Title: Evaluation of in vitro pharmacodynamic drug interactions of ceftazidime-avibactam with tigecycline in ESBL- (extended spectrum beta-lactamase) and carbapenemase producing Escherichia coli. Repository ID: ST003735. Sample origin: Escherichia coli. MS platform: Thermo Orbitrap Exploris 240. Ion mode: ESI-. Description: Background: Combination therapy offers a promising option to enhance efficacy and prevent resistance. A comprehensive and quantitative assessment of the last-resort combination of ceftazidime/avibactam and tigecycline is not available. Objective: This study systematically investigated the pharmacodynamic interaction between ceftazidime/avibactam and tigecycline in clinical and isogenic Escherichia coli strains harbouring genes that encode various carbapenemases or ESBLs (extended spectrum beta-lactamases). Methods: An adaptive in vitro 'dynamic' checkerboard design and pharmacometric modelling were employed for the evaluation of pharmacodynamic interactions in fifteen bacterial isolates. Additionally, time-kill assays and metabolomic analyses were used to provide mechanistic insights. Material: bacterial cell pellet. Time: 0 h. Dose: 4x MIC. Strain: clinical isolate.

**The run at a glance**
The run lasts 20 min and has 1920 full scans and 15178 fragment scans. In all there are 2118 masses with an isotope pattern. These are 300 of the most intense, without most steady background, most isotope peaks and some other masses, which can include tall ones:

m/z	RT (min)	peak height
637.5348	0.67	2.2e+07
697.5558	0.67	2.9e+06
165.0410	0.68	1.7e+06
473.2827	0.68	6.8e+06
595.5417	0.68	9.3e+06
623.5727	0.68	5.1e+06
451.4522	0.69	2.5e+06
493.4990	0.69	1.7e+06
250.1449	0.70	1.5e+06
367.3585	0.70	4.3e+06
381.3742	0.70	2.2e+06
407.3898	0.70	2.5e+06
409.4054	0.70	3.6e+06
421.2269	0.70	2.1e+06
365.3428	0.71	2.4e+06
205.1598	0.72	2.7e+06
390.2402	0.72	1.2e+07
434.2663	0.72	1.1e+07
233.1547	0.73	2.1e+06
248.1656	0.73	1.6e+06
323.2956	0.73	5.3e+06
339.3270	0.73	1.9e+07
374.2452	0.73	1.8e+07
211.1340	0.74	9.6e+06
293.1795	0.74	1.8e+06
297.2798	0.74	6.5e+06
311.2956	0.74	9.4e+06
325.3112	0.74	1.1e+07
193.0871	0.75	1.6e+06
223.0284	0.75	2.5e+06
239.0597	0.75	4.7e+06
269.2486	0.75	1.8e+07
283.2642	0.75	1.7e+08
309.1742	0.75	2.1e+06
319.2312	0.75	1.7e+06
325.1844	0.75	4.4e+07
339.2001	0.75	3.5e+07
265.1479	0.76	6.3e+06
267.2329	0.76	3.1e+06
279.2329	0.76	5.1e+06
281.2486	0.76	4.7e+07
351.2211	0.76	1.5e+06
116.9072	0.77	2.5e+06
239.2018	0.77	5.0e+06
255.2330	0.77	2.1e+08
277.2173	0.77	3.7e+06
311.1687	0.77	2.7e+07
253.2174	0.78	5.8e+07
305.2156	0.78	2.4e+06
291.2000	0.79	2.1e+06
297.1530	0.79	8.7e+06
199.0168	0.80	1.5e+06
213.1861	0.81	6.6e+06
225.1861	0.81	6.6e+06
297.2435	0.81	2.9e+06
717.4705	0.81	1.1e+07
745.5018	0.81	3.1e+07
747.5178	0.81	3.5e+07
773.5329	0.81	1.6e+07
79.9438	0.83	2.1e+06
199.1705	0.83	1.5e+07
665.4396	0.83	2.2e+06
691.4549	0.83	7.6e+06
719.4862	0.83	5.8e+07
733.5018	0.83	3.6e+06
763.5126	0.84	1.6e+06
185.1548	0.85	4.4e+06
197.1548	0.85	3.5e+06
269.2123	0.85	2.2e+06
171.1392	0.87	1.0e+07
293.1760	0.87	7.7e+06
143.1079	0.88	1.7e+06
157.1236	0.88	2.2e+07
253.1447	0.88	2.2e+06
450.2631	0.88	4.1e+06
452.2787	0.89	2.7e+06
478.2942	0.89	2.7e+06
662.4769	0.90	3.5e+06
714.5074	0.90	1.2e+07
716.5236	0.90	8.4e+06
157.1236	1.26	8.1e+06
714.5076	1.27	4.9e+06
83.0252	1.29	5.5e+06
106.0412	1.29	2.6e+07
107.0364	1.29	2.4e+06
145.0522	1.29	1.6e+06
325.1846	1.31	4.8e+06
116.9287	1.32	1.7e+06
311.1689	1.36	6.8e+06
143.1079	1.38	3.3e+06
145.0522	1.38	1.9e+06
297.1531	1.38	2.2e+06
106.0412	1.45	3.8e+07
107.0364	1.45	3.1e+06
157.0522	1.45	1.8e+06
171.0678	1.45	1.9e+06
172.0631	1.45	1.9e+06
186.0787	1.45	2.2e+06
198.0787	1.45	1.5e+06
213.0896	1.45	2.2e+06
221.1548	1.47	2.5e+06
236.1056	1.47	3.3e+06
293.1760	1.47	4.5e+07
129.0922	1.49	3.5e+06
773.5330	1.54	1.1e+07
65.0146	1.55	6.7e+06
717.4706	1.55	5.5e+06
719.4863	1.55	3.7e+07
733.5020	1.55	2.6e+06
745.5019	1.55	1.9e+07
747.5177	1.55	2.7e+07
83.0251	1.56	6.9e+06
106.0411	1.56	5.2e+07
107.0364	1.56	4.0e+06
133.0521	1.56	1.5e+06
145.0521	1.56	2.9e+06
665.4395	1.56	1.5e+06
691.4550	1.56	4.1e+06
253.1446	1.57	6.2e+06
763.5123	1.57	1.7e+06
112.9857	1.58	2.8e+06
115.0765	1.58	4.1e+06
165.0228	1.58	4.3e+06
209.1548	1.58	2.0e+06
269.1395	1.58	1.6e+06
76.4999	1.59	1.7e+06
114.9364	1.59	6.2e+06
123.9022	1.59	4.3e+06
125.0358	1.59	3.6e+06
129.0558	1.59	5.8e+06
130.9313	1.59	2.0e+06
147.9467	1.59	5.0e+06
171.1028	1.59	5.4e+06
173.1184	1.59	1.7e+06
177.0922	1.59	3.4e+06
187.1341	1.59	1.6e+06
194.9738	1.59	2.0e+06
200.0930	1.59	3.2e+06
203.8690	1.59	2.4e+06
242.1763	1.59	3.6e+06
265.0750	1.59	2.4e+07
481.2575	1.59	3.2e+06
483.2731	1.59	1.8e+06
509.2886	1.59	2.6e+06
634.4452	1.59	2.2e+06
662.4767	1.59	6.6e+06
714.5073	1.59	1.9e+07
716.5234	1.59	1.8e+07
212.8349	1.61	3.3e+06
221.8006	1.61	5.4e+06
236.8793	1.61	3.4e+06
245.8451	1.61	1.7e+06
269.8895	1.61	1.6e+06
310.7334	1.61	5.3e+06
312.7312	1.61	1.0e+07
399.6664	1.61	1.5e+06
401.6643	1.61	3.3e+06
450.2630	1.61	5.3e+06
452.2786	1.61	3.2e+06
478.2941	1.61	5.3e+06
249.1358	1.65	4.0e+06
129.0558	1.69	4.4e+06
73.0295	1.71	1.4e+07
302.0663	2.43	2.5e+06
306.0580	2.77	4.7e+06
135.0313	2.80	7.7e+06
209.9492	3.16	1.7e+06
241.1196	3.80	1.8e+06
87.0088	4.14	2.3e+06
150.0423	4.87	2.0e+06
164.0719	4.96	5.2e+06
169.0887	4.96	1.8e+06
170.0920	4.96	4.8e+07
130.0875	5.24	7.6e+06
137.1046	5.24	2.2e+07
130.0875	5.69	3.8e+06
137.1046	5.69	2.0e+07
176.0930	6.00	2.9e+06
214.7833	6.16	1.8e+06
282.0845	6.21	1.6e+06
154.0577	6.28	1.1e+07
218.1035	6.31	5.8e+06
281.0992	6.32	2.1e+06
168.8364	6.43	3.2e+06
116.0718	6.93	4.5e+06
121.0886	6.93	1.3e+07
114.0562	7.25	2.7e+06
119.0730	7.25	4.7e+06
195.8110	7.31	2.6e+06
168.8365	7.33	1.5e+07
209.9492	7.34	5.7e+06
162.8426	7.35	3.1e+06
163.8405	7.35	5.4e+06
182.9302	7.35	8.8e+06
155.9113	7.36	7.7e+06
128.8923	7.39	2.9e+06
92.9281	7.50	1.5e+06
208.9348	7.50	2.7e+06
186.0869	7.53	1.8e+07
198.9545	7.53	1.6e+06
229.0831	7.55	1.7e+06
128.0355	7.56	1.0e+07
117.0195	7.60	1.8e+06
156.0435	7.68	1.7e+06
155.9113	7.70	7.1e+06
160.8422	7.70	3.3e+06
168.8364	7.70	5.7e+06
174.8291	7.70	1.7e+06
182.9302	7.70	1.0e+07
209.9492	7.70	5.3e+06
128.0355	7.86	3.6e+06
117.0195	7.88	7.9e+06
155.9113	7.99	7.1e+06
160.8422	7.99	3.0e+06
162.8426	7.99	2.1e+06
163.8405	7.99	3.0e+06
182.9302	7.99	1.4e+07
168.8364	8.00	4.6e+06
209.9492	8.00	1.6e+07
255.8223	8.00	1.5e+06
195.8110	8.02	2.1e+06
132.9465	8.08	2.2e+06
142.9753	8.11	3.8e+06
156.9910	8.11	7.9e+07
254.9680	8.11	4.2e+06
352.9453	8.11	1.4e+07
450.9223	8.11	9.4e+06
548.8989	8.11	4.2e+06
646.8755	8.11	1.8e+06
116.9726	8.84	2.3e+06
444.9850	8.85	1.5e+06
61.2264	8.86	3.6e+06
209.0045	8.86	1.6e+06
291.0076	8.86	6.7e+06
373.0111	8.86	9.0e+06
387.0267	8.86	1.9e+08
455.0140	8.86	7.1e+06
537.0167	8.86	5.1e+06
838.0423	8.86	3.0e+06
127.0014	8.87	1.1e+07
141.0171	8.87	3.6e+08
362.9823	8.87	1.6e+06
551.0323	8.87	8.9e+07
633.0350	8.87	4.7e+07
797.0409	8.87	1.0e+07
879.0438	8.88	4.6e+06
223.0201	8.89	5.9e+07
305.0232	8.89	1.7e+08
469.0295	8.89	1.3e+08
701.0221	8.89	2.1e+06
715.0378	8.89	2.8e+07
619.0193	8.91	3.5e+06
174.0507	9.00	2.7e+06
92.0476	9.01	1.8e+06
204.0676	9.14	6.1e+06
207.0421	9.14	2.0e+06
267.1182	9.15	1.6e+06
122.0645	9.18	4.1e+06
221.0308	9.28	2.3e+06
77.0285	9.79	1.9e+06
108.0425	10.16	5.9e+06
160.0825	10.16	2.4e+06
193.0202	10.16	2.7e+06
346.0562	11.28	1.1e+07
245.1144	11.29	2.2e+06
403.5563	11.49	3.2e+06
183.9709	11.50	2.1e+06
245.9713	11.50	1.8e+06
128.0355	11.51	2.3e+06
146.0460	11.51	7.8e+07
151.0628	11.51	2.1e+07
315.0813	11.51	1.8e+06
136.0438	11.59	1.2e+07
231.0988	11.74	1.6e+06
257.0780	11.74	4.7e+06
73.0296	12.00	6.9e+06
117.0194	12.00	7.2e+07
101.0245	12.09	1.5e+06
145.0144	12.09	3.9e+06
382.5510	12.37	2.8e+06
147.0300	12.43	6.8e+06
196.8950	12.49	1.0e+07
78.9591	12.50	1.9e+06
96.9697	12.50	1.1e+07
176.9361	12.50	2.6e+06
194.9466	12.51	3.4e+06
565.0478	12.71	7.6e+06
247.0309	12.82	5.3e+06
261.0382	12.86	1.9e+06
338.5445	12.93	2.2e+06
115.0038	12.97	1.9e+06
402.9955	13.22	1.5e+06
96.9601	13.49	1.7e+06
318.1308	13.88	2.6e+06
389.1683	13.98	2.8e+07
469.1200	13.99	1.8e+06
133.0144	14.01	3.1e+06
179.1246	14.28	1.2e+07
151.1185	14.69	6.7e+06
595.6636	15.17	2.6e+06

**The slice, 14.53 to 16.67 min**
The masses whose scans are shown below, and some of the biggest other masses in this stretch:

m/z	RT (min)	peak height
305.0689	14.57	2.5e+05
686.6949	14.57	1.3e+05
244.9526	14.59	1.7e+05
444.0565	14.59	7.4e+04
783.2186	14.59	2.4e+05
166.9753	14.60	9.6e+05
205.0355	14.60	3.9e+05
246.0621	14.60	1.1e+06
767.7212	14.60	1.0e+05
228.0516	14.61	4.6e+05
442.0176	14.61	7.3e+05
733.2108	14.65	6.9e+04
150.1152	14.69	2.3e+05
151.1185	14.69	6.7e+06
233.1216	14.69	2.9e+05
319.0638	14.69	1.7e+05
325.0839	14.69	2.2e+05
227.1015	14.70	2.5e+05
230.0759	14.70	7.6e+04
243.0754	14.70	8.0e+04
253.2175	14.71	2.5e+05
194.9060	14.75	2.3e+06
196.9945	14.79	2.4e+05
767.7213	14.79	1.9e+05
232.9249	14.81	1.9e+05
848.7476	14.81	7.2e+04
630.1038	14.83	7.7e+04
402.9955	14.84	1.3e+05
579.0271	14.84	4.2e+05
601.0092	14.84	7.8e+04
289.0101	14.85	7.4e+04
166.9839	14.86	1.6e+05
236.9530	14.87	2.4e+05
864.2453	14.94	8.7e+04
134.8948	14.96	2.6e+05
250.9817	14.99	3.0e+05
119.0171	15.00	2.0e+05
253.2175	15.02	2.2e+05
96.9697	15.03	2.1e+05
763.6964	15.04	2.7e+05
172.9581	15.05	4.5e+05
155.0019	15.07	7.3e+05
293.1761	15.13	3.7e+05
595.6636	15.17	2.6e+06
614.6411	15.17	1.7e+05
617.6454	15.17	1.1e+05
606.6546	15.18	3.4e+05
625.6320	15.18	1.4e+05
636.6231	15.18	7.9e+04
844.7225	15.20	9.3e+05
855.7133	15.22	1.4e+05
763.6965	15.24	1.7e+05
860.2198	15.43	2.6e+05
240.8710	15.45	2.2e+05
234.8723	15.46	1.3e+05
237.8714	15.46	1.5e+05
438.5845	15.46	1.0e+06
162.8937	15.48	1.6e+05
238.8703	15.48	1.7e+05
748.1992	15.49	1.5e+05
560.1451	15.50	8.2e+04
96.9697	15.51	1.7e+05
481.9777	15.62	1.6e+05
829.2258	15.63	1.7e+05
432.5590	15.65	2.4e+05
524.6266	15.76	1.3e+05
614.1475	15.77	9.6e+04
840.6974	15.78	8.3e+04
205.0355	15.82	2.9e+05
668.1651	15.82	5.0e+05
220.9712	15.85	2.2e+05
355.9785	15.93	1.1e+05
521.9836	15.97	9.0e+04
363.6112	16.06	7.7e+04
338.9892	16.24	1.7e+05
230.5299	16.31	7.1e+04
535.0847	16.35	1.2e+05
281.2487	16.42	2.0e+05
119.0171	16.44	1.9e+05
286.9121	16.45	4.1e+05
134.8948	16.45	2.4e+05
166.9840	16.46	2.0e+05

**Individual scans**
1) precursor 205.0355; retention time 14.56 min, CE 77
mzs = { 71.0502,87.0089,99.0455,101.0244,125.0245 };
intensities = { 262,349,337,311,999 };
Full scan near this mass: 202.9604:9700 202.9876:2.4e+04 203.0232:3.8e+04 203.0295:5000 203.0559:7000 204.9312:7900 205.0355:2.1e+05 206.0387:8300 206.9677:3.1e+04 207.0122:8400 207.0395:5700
Neutral formula C7H10O7 ([M-H]-); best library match 2-methylcitrate, SMILES CC(C(=O)O)C(O)(CC(=O)O)C(=O)O.

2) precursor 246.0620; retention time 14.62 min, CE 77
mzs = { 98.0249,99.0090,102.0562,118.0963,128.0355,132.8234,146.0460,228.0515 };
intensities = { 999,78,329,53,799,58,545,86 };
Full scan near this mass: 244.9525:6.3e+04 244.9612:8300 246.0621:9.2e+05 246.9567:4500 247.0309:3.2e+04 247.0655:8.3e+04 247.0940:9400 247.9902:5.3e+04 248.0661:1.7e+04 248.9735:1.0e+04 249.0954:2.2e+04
Likely N(2)-Succinylglutamate, O=C(O)CCC(=O)NC(CCC(=O)O)C(=O)O (C9H13NO7, [M-H]-).
Structure candidates for C9H13NO7 [M-H]-, most likely first:
  N(2)-Succinylglutamate, O=C(O)CCC(=O)NC(CCC(=O)O)C(=O)O: 0.71
  none of these: 0.29

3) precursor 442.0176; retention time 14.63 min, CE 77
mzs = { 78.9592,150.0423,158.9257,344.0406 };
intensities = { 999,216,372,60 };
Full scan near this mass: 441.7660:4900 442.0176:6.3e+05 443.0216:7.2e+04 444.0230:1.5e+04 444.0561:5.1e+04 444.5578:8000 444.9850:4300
[M-H]- of Guanosine diphosphate (C10H15N5O11P2); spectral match. Nc1nc(=O)c2ncn(C3OC(COP(=O)(O)OP(=O)(O)O)C(O)C3O)c2[nH]1

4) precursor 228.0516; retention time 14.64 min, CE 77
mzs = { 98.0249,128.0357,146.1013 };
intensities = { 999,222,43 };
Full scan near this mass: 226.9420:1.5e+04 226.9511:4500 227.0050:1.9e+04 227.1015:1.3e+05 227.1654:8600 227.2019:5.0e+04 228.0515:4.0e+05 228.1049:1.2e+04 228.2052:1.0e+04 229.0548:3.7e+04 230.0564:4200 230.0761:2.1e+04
Elutes with scan 2, and together they fit one molecule, C9H13NO7, as [M-H]- there and [M-H-H2O]- here. So this ion is probably C9H10NO6-.

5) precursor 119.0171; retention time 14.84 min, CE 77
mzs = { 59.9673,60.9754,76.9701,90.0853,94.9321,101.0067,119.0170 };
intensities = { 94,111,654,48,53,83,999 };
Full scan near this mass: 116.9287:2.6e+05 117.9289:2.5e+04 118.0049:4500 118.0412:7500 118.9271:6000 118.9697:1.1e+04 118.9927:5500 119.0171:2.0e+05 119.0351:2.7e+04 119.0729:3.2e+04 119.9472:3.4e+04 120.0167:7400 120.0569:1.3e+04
Losses from the precursor: H2O to 101.0067, C3H6 to 76.9701. Ion formula probably C4H7O2S-. Likely class: Sulfonyls.

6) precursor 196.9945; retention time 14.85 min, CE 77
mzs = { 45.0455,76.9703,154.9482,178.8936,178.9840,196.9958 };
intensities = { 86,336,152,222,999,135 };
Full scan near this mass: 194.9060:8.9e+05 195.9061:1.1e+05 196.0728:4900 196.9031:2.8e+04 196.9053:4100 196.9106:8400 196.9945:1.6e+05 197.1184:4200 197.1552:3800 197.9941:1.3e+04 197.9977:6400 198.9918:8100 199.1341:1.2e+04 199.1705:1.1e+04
Likely inorganic or metal-containing ion.

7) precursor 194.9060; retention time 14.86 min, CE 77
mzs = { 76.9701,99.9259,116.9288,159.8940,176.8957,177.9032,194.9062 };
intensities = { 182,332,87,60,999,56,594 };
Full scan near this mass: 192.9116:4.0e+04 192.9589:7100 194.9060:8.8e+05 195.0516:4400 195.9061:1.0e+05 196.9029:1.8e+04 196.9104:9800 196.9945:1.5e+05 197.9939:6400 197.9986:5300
Likely inorganic or metal-containing ion.

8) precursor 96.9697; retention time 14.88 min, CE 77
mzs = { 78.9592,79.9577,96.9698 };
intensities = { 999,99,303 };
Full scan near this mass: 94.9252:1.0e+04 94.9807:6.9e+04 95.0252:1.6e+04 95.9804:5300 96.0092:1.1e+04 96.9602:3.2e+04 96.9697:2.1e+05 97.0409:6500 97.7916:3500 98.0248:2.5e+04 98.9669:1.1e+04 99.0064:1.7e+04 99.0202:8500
Losses from the precursor: H2O to 78.9592. Ion formula probably CH2ClO3-. This scan alone may not settle the call.
Structure candidates for CH3ClO3 [M-H]-, most likely first:
  chloromethanetriol, OC(O)(O)Cl: 0.30
  none of these: 0.70

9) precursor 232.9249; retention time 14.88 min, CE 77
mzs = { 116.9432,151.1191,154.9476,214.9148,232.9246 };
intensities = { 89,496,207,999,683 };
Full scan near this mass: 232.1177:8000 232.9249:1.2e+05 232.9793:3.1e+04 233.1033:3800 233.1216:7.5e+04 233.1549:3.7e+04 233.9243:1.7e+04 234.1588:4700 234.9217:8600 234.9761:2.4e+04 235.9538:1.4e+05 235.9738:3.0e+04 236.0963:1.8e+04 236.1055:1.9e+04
Likely inorganic or metal-containing ion. The spectrum may be mixed.

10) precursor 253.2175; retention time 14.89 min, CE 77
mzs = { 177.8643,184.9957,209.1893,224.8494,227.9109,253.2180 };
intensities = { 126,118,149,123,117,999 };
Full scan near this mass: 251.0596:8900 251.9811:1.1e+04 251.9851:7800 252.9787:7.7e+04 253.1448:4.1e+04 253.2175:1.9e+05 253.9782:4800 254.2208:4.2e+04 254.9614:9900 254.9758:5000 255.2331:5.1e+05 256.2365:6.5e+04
C16H29O2-; most likely C16H30O2 as [M-H]-. No structure assigned.

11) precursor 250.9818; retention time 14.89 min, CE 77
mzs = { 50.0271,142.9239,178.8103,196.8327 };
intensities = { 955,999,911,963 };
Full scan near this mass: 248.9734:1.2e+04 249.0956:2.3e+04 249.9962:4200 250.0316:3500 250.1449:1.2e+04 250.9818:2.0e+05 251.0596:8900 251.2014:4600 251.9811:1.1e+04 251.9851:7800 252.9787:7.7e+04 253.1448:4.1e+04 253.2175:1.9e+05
Likely inorganic or metal-containing ion.

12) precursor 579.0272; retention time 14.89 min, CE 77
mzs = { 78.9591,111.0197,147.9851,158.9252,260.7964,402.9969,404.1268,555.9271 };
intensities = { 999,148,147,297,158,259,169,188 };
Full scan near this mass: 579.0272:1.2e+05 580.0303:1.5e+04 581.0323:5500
[M-H]- of C15H22N2O18P2; a weak lead is Uridine 5'-diphosphoglucuronic acid, O=C(O)C1OC(OP(=O)(O)OP(=O)(O)OCC2OC(n3ccc(=O)[nH]c3=O)C(O)C2O)C(O)C(O)C1O or something close to it.

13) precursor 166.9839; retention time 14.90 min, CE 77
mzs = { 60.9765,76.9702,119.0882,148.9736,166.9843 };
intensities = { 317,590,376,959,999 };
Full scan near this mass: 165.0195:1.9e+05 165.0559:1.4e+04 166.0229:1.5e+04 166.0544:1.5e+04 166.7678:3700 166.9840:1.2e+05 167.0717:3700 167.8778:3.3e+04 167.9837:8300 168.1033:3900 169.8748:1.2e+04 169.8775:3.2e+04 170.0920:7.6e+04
Likely inorganic or metal-containing ion.

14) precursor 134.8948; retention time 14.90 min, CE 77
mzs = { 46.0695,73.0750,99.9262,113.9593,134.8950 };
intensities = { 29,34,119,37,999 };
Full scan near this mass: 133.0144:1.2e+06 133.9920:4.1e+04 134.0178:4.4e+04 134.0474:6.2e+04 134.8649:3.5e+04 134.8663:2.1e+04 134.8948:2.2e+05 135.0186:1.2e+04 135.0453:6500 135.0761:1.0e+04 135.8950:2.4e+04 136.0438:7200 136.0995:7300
Likely inorganic or metal-containing ion. This scan alone may not settle the call.

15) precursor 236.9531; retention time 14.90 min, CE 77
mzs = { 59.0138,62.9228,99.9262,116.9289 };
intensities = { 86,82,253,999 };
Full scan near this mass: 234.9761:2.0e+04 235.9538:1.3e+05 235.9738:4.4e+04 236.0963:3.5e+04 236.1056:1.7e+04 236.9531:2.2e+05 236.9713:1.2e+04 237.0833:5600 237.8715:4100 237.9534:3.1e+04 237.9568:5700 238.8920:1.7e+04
Likely inorganic or metal-containing ion. This scan alone may not settle the call.

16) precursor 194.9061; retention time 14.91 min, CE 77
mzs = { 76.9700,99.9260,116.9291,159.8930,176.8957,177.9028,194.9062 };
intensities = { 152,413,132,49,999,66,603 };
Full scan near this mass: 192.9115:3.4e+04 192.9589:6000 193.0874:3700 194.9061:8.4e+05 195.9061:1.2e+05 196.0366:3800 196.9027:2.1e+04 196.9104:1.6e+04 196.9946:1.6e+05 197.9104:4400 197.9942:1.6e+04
Likely inorganic or metal-containing ion.

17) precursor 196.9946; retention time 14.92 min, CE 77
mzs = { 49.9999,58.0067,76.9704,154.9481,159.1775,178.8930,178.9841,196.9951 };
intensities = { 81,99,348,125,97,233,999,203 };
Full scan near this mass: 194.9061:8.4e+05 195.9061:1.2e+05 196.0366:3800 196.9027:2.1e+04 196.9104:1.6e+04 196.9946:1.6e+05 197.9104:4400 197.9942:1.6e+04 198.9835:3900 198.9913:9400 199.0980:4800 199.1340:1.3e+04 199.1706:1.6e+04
Likely inorganic or metal-containing ion.

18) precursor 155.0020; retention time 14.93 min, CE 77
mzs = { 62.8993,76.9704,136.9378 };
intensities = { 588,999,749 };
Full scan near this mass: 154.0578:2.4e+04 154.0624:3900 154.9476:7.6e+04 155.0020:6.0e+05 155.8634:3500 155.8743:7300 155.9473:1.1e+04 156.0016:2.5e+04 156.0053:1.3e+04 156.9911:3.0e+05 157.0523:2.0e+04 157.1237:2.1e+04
Ion formula probably C3H7O5S-.

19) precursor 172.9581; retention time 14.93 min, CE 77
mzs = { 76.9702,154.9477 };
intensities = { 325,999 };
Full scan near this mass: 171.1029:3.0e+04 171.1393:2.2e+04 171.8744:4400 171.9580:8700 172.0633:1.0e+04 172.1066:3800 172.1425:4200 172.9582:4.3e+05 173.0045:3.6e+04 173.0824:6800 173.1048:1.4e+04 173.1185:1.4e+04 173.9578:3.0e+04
Likely inorganic or metal-containing ion.

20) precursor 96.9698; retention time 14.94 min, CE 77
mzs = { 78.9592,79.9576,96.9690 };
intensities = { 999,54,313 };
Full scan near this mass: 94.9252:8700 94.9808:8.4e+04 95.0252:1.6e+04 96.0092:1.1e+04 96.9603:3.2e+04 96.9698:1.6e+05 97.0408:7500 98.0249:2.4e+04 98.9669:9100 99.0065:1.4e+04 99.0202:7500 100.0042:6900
Losses from the precursor: H2O to 78.9592. Ion formula probably CH2ClO3-. This scan alone may not settle the call.
Structure candidates for CH3ClO3 [M-H]-, most likely first:
  chloromethanetriol, OC(O)(O)Cl: 0.21
  none of these: 0.79

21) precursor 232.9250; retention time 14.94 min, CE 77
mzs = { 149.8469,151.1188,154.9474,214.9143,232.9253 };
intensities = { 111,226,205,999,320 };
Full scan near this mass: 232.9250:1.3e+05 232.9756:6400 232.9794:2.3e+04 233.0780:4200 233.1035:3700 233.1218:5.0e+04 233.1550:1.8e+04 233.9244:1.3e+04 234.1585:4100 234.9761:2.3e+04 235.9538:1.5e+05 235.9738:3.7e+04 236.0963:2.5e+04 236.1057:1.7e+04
Likely inorganic or metal-containing ion.

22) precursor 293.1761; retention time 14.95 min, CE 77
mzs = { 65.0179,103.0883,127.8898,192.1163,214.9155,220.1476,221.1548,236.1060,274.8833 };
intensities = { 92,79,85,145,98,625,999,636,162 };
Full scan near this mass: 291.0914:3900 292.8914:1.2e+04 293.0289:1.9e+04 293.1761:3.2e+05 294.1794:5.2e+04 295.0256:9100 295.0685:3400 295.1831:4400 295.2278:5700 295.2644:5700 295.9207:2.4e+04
Formula candidates: C17H25O4-, score 0.90. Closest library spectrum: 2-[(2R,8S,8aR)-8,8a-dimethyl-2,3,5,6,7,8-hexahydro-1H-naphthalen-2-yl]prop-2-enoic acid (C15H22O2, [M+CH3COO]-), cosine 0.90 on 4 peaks; too weak to name it.

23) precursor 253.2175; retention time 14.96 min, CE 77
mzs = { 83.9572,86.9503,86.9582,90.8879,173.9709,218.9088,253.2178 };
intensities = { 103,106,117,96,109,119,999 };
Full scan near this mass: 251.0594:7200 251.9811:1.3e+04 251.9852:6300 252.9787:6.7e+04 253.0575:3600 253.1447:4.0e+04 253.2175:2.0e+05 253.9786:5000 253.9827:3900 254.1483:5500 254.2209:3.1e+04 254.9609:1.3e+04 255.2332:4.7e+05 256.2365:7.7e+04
Ion formula probably C16H29O2-.

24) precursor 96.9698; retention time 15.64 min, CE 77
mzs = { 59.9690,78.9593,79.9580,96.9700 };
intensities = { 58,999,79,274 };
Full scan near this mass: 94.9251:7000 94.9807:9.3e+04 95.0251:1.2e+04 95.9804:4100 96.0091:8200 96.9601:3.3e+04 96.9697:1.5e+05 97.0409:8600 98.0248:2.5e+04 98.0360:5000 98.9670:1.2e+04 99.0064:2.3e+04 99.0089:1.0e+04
The ion is H2O4P-. May be an in-source fragment.

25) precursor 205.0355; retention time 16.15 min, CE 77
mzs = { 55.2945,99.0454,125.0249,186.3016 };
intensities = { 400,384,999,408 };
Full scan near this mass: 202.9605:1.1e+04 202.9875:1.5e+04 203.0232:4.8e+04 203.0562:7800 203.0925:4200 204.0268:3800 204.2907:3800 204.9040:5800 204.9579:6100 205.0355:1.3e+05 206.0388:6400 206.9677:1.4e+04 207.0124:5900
C7H9O7-; most likely C7H10O7 as [M-H]-. No structure assigned.
Structure candidates for C7H10O7 [M-H]-, most likely first:
  3-(carboxymethyl)-3-hydroxypentanedioic acid, O=C(O)CC(O)(CC(=O)O)CC(=O)O: 0.11
  Homocitric acid, O=C(O)CCC(O)(CC(=O)O)C(=O)O: 0.11
  2-methylisocitrate, CC(O)(C(=O)O)C(CC(=O)O)C(=O)O: 0.11
  1-hydroxy-2-methylpropane-1,2,3-tricarboxylic acid, CC(CC(=O)O)(C(=O)O)C(O)C(=O)O: 0.05
  none of these: 0.62

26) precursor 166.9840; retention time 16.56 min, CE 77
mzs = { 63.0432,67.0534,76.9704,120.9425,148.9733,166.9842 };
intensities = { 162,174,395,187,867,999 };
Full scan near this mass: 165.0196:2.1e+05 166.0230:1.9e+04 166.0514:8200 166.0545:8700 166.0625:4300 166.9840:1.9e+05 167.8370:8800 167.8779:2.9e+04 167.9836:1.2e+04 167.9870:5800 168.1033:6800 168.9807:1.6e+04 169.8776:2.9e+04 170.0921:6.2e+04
Likely inorganic or metal-containing ion.

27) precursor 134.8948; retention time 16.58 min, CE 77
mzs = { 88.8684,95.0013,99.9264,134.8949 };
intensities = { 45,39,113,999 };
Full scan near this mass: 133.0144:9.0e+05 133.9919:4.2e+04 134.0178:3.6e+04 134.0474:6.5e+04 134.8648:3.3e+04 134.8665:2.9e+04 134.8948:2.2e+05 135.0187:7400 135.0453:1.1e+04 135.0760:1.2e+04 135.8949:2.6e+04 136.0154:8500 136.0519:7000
Likely inorganic or metal-containing ion. This scan alone may not settle the call.

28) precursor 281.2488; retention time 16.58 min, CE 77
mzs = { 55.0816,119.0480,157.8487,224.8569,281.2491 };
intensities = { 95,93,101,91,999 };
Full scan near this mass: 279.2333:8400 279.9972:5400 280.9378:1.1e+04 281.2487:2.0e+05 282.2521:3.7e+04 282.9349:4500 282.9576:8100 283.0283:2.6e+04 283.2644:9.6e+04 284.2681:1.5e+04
The ion is C18H33O2-.

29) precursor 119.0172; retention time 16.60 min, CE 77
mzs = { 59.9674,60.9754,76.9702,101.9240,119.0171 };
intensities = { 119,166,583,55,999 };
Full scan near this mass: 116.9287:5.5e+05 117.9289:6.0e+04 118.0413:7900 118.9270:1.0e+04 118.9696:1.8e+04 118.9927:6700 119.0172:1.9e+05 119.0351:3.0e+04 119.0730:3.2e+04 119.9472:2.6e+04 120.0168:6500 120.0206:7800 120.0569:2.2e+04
Losses from the precursor: C3H6 to 76.9702. Ion formula probably C4H7O2S-.

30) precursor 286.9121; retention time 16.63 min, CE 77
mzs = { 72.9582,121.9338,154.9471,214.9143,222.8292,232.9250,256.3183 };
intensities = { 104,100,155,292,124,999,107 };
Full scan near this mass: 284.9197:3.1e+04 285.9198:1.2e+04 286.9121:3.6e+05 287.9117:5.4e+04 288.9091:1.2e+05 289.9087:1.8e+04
Likely inorganic or metal-containing ion. This scan alone may not settle the call.

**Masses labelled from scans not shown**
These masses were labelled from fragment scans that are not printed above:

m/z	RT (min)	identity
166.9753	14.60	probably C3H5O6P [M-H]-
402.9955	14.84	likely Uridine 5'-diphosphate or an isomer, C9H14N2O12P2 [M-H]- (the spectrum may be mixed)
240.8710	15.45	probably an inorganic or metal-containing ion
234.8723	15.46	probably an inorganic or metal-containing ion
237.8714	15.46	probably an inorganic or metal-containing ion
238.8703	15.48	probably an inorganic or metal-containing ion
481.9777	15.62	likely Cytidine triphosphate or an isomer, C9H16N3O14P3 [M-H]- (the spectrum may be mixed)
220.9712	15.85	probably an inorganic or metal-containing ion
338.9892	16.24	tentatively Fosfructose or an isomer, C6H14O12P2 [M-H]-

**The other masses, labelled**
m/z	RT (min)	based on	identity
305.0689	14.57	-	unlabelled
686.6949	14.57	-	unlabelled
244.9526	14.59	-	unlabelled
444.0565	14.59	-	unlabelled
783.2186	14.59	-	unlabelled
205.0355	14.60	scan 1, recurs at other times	putatively 2-methylcitrate, C7H10O7 [M-H]- (perhaps background, or a peak's tail)
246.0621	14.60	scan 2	likely N(2)-Succinylglutamate, C9H13NO7 [M-H]-
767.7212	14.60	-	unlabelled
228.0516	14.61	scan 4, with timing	probably [M-H-H2O]- of the molecule that gives 246.0621 (likely N(2)-Succinylglutamate)
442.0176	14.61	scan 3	putatively Guanosine diphosphate, C10H15N5O11P2 [M-H]-
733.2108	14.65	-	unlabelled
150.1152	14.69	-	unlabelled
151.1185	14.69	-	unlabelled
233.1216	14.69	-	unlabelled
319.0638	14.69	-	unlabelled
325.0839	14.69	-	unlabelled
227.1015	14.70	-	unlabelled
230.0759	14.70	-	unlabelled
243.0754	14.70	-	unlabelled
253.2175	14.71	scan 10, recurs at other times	probably C16H30O2 [M-H]- (perhaps background, or a peak's tail)
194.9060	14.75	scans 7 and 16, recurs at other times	probably an inorganic or metal-containing ion (perhaps background, or a peak's tail)
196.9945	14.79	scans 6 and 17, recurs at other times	probably an inorganic or metal-containing ion (perhaps background, or a peak's tail)
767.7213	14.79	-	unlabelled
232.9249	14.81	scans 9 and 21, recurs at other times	probably an inorganic or metal-containing ion (perhaps background, or a peak's tail)
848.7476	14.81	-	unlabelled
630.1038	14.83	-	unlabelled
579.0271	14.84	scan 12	tentatively Uridine 5'-diphosphoglucuronic acid or an isomer, C15H22N2O18P2 [M-H]-
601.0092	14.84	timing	probably [M+Na-2H]- of the molecule that gives 579.0271 (tentatively Uridine 5'-diphosphoglucuronic acid or an isomer)
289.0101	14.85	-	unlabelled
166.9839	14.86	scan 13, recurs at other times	probably an inorganic or metal-containing ion (perhaps background, or a peak's tail)
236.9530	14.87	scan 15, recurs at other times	probably an inorganic or metal-containing ion (perhaps background, or a peak's tail)
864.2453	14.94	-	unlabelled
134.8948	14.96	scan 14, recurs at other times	probably an inorganic or metal-containing ion (perhaps background, or a peak's tail)
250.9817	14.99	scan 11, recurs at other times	probably an inorganic or metal-containing ion (perhaps background, or a peak's tail)
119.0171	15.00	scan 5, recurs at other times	tentatively C4H7O2S- (perhaps background, or a peak's tail)
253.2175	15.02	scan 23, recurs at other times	tentatively C16H29O2- (perhaps background, or a peak's tail)
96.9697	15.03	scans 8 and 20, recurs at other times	tentatively CH2ClO3- (perhaps background, or a peak's tail)
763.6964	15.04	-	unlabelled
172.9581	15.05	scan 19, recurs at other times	probably an inorganic or metal-containing ion (perhaps background, or a peak's tail)
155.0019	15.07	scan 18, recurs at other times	tentatively C3H7O5S- (perhaps background, or a peak's tail)
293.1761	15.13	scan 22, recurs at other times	unlabelled (perhaps background, or a peak's tail)
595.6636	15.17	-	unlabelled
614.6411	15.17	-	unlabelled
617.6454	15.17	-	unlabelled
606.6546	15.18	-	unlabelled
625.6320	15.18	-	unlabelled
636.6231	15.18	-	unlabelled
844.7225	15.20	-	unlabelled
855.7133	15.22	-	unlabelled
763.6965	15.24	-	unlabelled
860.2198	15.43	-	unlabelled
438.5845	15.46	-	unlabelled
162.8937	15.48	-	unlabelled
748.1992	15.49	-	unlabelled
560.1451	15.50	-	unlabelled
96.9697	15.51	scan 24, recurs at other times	probably H2O4P- (perhaps background, or a peak's tail)
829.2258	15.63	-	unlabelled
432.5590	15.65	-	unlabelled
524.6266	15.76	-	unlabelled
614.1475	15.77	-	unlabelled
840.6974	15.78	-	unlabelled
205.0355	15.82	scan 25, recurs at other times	probably C7H10O7 [M-H]- (perhaps background, or a peak's tail)
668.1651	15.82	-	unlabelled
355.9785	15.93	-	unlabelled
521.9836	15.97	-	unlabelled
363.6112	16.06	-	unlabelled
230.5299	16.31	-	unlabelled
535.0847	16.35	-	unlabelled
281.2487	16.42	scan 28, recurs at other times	probably C18H33O2- (perhaps background, or a peak's tail)
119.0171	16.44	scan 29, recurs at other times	tentatively C4H7O2S- (perhaps background, or a peak's tail)
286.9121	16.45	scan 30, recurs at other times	probably an inorganic or metal-containing ion (perhaps background, or a peak's tail)
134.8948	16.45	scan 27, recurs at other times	probably an inorganic or metal-containing ion (perhaps background, or a peak's tail)
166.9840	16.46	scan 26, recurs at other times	probably an inorganic or metal-containing ion (perhaps background, or a peak's tail)

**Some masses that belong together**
- At 14.60 min, 2 masses probably come from one molecule, likely N(2)-Succinylglutamate (C9H13NO7): 246.0621 [M-H]- and 228.0516 [M-H-H2O]-.
- At 14.84 min, 2 masses probably come from one molecule, tentatively Uridine 5'-diphosphoglucuronic acid or an isomer (C15H22N2O18P2): 579.0271 [M-H]- and 601.0092 [M+Na-2H]-.